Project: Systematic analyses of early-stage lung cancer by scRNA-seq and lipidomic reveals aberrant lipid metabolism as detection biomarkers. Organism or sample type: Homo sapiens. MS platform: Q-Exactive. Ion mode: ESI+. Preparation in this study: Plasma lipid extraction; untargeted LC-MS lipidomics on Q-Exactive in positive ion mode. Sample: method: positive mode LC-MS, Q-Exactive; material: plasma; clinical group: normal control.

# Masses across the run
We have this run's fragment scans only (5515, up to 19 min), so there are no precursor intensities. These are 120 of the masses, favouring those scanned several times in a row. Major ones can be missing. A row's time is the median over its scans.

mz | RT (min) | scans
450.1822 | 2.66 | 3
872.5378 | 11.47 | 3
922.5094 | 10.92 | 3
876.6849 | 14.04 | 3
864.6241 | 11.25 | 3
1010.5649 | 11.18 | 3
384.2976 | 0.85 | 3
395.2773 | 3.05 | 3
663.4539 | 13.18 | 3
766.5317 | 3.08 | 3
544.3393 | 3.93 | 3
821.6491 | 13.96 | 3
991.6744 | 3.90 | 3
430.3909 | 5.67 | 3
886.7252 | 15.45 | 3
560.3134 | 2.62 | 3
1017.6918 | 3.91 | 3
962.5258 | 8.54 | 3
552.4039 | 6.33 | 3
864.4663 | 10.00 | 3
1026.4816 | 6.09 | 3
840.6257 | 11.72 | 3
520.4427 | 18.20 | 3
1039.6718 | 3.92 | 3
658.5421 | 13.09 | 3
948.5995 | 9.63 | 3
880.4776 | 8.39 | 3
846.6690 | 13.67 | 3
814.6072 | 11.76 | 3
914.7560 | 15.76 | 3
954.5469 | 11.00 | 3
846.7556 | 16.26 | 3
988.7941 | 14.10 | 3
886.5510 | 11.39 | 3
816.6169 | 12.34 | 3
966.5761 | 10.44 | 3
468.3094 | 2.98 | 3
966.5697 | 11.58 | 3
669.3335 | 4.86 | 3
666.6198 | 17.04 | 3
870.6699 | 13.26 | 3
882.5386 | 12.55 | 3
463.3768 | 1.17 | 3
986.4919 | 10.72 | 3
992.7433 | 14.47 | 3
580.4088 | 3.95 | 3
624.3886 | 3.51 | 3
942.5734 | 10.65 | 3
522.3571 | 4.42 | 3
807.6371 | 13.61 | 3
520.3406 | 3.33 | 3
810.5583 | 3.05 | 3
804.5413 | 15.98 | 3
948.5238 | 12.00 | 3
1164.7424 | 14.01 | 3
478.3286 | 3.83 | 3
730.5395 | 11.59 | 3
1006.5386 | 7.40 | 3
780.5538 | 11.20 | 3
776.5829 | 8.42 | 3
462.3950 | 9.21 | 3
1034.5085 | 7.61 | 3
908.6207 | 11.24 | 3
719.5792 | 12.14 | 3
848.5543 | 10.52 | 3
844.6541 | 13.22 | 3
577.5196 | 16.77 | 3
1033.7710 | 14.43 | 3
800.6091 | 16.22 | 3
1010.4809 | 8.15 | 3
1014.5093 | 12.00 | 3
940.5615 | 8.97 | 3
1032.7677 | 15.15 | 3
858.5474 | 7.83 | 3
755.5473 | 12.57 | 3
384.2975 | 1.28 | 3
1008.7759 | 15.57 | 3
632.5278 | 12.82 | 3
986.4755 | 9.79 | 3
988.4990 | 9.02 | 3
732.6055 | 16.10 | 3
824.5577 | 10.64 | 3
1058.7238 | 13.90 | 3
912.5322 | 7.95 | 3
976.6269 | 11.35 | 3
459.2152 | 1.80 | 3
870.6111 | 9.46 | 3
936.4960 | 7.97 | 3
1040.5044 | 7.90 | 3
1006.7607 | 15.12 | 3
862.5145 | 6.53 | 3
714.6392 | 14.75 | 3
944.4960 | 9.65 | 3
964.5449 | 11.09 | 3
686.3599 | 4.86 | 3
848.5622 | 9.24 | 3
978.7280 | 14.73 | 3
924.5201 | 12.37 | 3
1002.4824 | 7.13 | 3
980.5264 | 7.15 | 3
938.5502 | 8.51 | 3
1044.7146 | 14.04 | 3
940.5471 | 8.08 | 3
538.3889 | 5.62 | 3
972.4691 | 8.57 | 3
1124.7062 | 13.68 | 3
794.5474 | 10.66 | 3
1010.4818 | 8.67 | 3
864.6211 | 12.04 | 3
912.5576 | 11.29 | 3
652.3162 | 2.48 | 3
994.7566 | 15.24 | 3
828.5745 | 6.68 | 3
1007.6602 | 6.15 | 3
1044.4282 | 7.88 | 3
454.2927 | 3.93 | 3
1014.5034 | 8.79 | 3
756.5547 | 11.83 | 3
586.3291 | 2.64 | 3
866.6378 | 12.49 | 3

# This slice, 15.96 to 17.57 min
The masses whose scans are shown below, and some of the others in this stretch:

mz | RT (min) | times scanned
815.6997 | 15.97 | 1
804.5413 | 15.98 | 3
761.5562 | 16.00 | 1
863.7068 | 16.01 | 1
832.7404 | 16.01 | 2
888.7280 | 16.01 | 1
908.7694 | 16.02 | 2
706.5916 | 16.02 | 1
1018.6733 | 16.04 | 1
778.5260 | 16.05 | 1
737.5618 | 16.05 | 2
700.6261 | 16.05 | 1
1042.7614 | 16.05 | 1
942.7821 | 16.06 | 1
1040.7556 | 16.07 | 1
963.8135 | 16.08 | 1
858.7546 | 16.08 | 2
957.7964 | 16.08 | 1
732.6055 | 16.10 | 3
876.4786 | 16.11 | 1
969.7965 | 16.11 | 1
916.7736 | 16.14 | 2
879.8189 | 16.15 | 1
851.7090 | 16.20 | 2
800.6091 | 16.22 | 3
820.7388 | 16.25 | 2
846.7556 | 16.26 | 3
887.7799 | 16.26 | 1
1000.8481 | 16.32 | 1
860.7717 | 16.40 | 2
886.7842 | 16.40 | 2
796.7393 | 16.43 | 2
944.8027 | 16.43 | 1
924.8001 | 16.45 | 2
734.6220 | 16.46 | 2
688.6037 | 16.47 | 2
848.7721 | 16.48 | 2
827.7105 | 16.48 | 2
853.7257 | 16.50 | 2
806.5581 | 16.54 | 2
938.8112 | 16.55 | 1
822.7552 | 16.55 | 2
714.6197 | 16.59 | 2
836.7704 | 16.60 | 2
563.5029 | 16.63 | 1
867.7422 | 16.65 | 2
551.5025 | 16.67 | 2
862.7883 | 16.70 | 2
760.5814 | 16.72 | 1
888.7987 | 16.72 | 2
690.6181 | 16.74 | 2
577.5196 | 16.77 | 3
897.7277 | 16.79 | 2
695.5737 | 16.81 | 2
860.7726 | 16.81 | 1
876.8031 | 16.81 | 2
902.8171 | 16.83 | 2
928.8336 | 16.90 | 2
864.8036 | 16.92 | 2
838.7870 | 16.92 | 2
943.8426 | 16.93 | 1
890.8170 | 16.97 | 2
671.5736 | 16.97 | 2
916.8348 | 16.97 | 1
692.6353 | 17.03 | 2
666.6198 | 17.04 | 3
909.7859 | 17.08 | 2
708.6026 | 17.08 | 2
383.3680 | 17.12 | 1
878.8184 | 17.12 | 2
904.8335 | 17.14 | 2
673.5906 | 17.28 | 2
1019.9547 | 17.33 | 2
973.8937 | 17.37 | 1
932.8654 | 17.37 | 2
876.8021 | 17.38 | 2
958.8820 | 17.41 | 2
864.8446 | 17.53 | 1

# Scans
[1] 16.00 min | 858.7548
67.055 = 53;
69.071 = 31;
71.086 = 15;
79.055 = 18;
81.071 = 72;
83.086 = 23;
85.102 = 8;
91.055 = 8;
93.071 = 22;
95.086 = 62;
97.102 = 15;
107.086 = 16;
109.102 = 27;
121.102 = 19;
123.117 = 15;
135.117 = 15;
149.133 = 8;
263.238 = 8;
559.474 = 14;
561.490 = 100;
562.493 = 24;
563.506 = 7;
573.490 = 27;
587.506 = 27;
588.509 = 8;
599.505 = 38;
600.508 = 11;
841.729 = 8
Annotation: Level 3: TG 51:4 | C54H96O6 | [M+NH4]+.

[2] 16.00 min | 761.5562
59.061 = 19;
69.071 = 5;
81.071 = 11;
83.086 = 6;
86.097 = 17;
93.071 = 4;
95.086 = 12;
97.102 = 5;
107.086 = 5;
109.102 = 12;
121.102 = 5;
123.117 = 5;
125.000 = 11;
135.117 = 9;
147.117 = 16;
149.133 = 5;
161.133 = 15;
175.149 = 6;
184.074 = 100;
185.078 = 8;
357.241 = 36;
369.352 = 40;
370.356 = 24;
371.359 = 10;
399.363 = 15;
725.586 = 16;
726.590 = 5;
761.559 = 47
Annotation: Fragments: 86.097 C5H12N+, 59.061 C2H7N2+. A weak lead: SM 39:7;O2, C44H77N2O6P, [M+H]+. Confidence 0.53.

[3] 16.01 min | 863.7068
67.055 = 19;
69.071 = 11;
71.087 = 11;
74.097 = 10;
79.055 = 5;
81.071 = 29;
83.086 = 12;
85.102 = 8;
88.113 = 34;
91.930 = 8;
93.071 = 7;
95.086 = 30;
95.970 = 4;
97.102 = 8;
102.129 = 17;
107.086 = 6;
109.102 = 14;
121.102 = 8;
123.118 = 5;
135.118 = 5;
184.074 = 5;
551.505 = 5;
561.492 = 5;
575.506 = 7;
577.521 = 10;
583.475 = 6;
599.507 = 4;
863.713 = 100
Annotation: Elutes with scan 1, and the two masses fit one molecule, C54H96O6, as [M+NH4]+ there and [M+Na]+ here. That would make the ion C54H96NaO6+.

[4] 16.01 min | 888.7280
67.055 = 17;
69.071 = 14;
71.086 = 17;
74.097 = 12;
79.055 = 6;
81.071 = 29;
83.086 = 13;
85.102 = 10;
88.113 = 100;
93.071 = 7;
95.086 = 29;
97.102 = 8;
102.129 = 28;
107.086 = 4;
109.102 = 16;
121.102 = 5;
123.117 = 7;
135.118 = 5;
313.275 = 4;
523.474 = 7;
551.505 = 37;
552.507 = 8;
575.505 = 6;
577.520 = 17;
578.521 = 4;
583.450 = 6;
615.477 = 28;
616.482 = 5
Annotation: Best ion formula, uncertain: C52H99NNaO8+. This ion alone may not settle the call. Confidence 0.87.

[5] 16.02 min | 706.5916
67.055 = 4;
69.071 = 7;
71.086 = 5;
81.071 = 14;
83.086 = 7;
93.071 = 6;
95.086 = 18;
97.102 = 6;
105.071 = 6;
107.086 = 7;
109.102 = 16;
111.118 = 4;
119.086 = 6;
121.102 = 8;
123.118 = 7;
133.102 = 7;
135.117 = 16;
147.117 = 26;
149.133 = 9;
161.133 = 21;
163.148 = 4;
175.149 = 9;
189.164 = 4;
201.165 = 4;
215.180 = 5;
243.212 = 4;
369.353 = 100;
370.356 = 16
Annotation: Fragments with one fitting formula: 123.118 C9H15+, 121.102 C9H13+, 109.102 C8H13+, 95.086 C7H11+, 81.071 C6H9+. Formula candidates: C50H76NO+, score 0.14. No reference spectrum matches.

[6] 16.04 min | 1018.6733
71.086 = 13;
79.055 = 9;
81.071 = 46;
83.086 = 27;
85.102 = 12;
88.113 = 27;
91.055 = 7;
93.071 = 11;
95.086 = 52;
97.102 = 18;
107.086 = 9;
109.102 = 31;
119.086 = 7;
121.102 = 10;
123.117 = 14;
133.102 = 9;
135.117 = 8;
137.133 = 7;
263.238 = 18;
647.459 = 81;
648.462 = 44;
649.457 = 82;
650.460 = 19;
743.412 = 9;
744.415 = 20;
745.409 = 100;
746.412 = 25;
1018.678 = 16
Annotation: Fragments with one fitting formula: 109.102 C8H13+, 95.086 C7H11+, 88.113 C5H14N+, 83.086 C6H11+, 81.071 C6H9+. Formula: undetermined. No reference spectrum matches.

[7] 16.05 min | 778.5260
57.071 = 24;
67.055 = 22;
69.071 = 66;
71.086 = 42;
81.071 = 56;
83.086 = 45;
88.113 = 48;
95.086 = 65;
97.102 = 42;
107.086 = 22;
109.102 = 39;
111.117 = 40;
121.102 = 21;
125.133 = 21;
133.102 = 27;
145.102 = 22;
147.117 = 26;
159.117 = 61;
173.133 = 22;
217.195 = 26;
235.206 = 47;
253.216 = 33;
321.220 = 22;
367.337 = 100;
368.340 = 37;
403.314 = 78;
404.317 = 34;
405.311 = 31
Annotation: Fragments with one fitting formula: 95.086 C7H11+, 88.113 C5H14N+, 83.086 C6H11+, 81.071 C6H9+, 69.071 C5H9+. Formula: undetermined. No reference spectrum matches.

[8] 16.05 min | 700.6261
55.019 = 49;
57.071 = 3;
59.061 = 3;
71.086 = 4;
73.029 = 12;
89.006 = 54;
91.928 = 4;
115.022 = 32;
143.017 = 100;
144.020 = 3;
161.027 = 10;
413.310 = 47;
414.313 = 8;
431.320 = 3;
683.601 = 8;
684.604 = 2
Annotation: Best ion formula, uncertain: C42H86NO4S+. Confidence 0.58.
Possible structures for C42H82O4S [M+NH4]+ (probability): CC(C)CCCCCCCCCCCCCCCOC(=O)CCSCCC(=O)OCCCCCCCCCCCCCCCC(C)C (0.20) | octadecyl 3-(3-octadecoxy-3-oxopropyl)sulfanylpropanoate, CCCCCCCCCCCCCCCCCCOC(=O)CCSCCC(=O)OCCCCCCCCCCCCCCCCCC (0.11) | CCCCCCCCC(CCCCCCCC)COC(=O)CCSCCC(=O)OCC(CCCCCCCC)CCCCCCCC (0.07) | other (0.62)

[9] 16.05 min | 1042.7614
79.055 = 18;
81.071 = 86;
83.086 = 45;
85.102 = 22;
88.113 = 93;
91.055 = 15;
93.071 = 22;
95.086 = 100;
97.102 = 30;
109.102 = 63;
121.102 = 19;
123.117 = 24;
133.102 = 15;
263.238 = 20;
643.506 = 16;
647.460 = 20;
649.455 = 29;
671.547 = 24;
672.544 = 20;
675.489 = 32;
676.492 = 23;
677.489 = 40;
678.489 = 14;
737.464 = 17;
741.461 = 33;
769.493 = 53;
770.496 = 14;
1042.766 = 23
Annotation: Fragments with one fitting formula: 109.102 C8H13+, 95.086 C7H11+, 88.113 C5H14N+, 83.086 C6H11+, 81.071 C6H9+. Formula: undetermined. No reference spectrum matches.

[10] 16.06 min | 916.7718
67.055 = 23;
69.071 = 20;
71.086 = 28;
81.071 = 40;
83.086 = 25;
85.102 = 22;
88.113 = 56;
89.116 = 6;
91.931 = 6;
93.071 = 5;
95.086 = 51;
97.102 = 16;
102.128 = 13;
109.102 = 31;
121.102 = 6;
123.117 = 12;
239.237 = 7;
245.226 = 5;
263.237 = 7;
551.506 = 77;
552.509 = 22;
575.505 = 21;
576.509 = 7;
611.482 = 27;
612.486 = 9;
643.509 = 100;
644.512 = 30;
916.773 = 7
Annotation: Fragments with one fitting formula: 109.102 C8H13+, 95.086 C7H11+, 88.113 C5H14N+, 81.071 C6H9+, 71.086 C5H11+. Formula: undetermined. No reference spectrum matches.

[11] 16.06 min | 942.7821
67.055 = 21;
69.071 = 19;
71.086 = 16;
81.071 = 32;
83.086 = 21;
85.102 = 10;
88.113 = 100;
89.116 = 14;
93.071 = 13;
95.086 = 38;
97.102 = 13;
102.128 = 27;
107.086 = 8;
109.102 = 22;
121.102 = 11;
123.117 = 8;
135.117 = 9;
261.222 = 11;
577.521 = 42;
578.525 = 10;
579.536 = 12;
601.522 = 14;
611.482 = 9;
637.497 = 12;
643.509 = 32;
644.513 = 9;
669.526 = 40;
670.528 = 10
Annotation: Fragments with one fitting formula: 109.102 C8H13+, 102.128 C6H16N+, 95.086 C7H11+, 88.113 C5H14N+, 81.071 C6H9+. Formula: undetermined. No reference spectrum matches.

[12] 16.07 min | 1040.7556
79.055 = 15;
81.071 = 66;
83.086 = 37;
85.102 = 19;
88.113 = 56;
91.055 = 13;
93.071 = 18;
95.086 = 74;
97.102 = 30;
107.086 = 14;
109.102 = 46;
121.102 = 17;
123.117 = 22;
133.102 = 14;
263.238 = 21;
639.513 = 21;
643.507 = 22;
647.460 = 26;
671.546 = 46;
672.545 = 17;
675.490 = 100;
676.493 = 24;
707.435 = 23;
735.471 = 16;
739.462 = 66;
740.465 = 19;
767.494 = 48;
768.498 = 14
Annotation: Fragments with one fitting formula: 109.102 C8H13+, 95.086 C7H11+, 88.113 C5H14N+, 83.086 C6H11+, 81.071 C6H9+. Formula: undetermined. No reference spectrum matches.

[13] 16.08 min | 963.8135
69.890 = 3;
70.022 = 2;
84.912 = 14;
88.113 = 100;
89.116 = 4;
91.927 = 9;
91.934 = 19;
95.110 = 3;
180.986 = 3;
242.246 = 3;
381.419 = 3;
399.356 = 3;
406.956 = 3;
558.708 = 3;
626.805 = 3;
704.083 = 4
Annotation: The ion is C61H107N2O6+. This ion alone may not settle the call. Confidence 0.96.

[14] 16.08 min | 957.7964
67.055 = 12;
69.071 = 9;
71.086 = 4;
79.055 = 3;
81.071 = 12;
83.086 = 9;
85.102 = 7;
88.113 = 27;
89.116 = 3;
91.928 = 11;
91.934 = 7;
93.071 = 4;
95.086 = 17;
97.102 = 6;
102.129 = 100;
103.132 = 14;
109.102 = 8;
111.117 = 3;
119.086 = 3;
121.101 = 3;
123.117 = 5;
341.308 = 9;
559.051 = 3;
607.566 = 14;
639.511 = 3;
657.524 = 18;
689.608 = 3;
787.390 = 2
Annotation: Best ion formula, uncertain: C63H105O6+. This ion alone may not settle the call. Some main peaks are unassigned, so the spectrum may be mixed.

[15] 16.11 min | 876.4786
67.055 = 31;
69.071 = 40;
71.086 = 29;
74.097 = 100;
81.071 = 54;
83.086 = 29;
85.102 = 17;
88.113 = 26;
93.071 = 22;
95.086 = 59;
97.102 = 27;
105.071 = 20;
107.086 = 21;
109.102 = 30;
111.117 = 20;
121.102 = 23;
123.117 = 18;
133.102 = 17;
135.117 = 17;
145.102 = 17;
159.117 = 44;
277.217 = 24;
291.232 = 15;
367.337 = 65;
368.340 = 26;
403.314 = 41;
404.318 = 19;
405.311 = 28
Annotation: Fragments with one fitting formula: 95.086 C7H11+, 81.071 C6H9+, 74.097 C4H12N+, 69.071 C5H9+, 67.055 C5H7+. Formula: undetermined. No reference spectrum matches.

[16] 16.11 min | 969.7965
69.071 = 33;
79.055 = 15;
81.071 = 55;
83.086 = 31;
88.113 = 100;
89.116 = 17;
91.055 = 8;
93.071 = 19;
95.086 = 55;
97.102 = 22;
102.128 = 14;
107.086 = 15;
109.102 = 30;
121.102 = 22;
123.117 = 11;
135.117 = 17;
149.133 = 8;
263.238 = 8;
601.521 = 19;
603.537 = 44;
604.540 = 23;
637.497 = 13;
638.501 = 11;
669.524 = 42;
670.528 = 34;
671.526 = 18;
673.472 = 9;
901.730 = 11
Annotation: Fragments with one fitting formula: 95.086 C7H11+, 88.113 C5H14N+, 83.086 C6H11+, 81.071 C6H9+, 69.071 C5H9+. Formula: undetermined. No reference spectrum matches.

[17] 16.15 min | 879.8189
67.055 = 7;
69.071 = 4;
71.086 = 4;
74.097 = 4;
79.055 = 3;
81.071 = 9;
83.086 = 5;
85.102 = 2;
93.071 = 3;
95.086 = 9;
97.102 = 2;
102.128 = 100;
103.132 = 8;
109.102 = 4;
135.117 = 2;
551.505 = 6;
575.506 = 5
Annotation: Fragments with one fitting formula: 102.128 C6H16N+, 95.086 C7H11+, 81.071 C6H9+, 67.055 C5H7+. Formula: undetermined. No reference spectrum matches.

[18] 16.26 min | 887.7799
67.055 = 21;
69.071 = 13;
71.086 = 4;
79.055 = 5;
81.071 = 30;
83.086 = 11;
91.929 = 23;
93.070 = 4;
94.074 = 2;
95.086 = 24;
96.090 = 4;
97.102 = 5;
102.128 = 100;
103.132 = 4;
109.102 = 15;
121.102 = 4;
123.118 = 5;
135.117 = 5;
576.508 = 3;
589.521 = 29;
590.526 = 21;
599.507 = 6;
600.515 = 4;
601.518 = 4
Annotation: The ion is C55H103N2O6+. This ion alone may not settle the call. Confidence 0.93.

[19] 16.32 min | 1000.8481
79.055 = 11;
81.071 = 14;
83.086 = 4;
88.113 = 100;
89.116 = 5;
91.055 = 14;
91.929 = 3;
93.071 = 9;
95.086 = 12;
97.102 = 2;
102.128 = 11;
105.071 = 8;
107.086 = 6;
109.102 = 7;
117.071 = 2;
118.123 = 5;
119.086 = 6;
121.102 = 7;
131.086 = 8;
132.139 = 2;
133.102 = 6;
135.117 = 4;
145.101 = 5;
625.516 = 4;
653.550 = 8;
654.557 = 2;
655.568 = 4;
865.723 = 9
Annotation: Best ion formula, uncertain: C60H115NNaO8+. This ion alone may not settle the call. Confidence 0.66.

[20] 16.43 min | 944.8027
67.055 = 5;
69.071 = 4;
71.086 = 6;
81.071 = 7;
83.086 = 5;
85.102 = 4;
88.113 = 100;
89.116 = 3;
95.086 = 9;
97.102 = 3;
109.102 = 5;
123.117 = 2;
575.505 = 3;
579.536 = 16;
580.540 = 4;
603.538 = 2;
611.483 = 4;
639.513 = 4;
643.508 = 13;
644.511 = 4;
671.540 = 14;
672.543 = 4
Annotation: Fragments with one fitting formula: 109.102 C8H13+, 95.086 C7H11+, 88.113 C5H14N+, 81.071 C6H9+, 71.086 C5H11+. Formula: undetermined. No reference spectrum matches.

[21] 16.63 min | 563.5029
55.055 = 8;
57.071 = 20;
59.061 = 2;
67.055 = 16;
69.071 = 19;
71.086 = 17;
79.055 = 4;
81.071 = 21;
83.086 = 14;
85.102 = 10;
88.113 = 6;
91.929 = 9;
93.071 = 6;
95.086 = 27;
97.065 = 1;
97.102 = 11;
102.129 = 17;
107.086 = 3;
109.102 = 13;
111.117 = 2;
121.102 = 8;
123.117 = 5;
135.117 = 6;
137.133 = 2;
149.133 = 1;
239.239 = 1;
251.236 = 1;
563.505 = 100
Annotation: The ion is C36H67O4+. Confidence 0.99. Class: Glycerolipids.

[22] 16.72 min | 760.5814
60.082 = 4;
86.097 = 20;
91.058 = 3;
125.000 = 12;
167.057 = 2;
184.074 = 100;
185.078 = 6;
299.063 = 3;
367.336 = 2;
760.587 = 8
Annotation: The ion is C42H83NO8P+. Confidence 0.99. Class: Glycerophospholipids.

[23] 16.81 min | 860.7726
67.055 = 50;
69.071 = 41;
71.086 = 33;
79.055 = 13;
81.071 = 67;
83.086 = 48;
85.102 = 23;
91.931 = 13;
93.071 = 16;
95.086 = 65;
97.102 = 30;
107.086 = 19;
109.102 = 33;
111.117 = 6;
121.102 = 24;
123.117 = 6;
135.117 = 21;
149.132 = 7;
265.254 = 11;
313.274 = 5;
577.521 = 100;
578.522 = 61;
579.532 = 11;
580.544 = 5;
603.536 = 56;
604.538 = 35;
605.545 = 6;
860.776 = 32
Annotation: The ion is C52H103NNaO6+. This ion alone may not settle the call. Confidence 0.93.

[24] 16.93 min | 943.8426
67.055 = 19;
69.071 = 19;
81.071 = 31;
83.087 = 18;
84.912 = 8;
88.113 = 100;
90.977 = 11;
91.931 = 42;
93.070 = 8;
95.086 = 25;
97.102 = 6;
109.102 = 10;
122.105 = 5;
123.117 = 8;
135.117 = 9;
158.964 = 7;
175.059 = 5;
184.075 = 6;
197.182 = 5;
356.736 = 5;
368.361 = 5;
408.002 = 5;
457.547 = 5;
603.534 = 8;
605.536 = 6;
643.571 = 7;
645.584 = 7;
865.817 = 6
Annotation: The ion is C59H111N2O6+. This ion alone may not settle the call. Confidence 0.97.

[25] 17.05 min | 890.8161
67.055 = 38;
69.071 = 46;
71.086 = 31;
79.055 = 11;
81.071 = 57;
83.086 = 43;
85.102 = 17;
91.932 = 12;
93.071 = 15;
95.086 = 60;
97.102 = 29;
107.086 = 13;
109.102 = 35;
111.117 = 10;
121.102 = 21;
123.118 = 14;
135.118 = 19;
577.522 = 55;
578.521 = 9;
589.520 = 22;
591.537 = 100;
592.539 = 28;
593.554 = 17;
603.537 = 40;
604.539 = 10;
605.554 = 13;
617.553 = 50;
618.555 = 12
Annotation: Assigned ions: 591.537 C38H71O4+, 95.086 C7H11+, 81.071 C6H9+. The ion is C56H108NO6+. Confidence 1.00. Class: Glycerolipids.

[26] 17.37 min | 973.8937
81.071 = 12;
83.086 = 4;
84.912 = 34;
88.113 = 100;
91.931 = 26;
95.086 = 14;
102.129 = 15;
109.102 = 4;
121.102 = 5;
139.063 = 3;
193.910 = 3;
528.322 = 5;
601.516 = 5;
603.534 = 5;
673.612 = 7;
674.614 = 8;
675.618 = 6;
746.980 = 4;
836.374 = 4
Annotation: The ion is C61H117N2O6+. This ion alone may not settle the call. Confidence 0.93.

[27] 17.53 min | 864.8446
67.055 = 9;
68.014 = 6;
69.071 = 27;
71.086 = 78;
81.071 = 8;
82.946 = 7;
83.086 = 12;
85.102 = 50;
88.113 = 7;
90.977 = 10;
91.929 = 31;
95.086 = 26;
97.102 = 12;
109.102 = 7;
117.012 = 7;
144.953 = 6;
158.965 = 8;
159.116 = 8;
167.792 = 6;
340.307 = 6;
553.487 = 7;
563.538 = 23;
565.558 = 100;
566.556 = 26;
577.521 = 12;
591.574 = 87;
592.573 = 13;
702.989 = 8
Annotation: Fragment formulas: 591.574 C39H75O3+, 565.558 C37H73O3+, 85.102 C6H13+, 71.086 C5H11+. The ion is C55H110NO5+. Confidence 0.99. Class: Glycerolipids.

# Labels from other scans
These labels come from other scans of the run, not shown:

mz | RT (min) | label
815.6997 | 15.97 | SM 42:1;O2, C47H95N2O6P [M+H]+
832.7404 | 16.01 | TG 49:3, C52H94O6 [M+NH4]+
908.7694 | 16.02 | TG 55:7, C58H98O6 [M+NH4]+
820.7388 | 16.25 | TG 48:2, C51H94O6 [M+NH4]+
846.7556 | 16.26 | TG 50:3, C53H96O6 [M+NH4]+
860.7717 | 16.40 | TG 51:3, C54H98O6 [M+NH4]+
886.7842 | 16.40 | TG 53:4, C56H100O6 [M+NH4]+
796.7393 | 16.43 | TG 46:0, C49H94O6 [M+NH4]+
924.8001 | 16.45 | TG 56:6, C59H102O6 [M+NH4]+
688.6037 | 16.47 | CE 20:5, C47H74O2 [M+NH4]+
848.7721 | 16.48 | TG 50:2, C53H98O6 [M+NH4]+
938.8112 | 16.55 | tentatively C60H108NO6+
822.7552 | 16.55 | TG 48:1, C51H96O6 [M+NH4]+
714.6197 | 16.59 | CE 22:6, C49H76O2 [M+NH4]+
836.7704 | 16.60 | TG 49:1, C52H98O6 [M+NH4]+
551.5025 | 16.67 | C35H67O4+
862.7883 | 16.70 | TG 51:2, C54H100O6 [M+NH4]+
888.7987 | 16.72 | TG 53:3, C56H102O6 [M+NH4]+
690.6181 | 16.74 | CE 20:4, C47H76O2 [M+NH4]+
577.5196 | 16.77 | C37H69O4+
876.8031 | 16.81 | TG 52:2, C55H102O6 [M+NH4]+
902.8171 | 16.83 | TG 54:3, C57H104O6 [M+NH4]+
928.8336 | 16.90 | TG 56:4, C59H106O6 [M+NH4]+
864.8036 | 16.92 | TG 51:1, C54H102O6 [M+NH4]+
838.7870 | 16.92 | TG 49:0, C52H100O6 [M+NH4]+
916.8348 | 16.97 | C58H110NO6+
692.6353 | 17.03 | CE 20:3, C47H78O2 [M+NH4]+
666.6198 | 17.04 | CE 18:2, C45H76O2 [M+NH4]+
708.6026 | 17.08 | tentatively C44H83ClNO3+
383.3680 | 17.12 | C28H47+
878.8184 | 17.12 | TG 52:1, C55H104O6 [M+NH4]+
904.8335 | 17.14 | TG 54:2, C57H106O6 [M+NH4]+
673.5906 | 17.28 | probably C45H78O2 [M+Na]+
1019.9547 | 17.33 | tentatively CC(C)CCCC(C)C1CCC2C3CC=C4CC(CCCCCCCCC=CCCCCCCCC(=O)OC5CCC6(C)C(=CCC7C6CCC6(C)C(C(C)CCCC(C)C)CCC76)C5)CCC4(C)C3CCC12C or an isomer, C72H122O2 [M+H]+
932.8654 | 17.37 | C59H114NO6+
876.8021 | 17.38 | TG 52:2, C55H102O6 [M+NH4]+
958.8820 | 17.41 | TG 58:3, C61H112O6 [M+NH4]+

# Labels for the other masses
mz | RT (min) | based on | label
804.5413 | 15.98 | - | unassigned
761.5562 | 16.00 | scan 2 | tentatively SM 39:7;O2, C44H77N2O6P [M+H]+
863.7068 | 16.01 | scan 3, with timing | probably [M+Na]+ of the molecule that gives 858.7546 (TG 51:4)
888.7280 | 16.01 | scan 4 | tentatively C52H99NNaO8+
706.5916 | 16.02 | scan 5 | unassigned
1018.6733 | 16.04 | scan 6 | unassigned
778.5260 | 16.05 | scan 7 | unassigned
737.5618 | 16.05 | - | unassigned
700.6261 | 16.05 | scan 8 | tentatively C42H86NO4S+
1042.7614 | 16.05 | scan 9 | unassigned
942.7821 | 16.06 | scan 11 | unassigned
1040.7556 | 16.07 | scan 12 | unassigned
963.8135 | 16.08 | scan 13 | probably C61H107N2O6+
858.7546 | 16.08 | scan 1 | TG 51:4, C54H96O6 [M+NH4]+
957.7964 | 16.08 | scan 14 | tentatively C63H105O6+ (the spectrum may be mixed)
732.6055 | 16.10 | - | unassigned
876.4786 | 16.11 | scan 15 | unassigned
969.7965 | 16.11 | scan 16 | unassigned
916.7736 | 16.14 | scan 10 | unassigned
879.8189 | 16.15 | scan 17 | unassigned
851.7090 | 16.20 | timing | probably [M+Na]+ of the molecule that gives 846.7556 (TG 50:3)
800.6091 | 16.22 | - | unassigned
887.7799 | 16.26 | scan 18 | probably C55H103N2O6+
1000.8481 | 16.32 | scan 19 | tentatively C60H115NNaO8+
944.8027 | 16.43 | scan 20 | unassigned
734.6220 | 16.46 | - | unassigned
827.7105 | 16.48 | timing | probably [M+Na]+ of the molecule that gives 822.7552 (TG 48:1)
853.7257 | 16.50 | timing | probably [M+Na]+ of the molecule that gives 848.7721 (TG 50:2)
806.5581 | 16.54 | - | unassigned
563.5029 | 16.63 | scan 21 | C36H67O4+
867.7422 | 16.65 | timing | probably [M+Na]+ of the molecule that gives 862.7883 (TG 51:2)
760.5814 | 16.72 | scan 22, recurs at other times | C42H83NO8P+ (perhaps background, or a peak's tail)
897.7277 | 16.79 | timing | probably [M+K]+ of the molecule that gives 876.8031 (TG 52:2)
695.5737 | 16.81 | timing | probably [M+Na]+ of the molecule that gives 690.6181 (CE 20:4)
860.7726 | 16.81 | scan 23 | probably C52H103NNaO6+
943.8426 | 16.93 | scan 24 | probably C59H111N2O6+
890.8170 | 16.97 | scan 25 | C56H108NO6+
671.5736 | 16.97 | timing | probably [M+Na]+ of the molecule that gives 666.6198 (CE 18:2)
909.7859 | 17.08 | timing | probably [M+Na]+ of the molecule that gives 904.8335 (TG 54:2)
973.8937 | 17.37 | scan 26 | probably C61H117N2O6+
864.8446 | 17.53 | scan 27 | C55H110NO5+

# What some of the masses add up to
- At 16.08 min, 2 masses probably come from one molecule, TG 51:4 (C54H96O6): 858.7546 [M+NH4]+ and 863.7068 [M+Na]+.
- At 16.26 min, 2 masses probably come from one molecule, TG 50:3 (C53H96O6): 846.7556 [M+NH4]+ and 851.7090 [M+Na]+.
- At 16.48 min, 2 masses probably come from one molecule, TG 50:2 (C53H98O6): 848.7721 [M+NH4]+ and 853.7257 [M+Na]+.
- At 16.55 min, 2 masses probably come from one molecule, TG 48:1 (C51H96O6): 822.7552 [M+NH4]+ and 827.7105 [M+Na]+.
- At 16.70 min, 2 masses probably come from one molecule, TG 51:2 (C54H100O6): 862.7883 [M+NH4]+ and 867.7422 [M+Na]+.
- At 16.74 min, 2 masses probably come from one molecule, CE 20:4 (C47H76O2): 690.6181 [M+NH4]+ and 695.5737 [M+Na]+.
- At 16.81 min, 2 masses probably come from one molecule, TG 52:2 (C55H102O6): 876.8031 [M+NH4]+ and 897.7277 [M+K]+.
- At 17.04 min, 2 masses probably come from one molecule, CE 18:2 (C45H76O2): 666.6198 [M+NH4]+ and 671.5736 [M+Na]+.
- At 17.14 min, 2 masses probably come from one molecule, TG 54:2 (C57H106O6): 904.8335 [M+NH4]+ and 909.7859 [M+Na]+.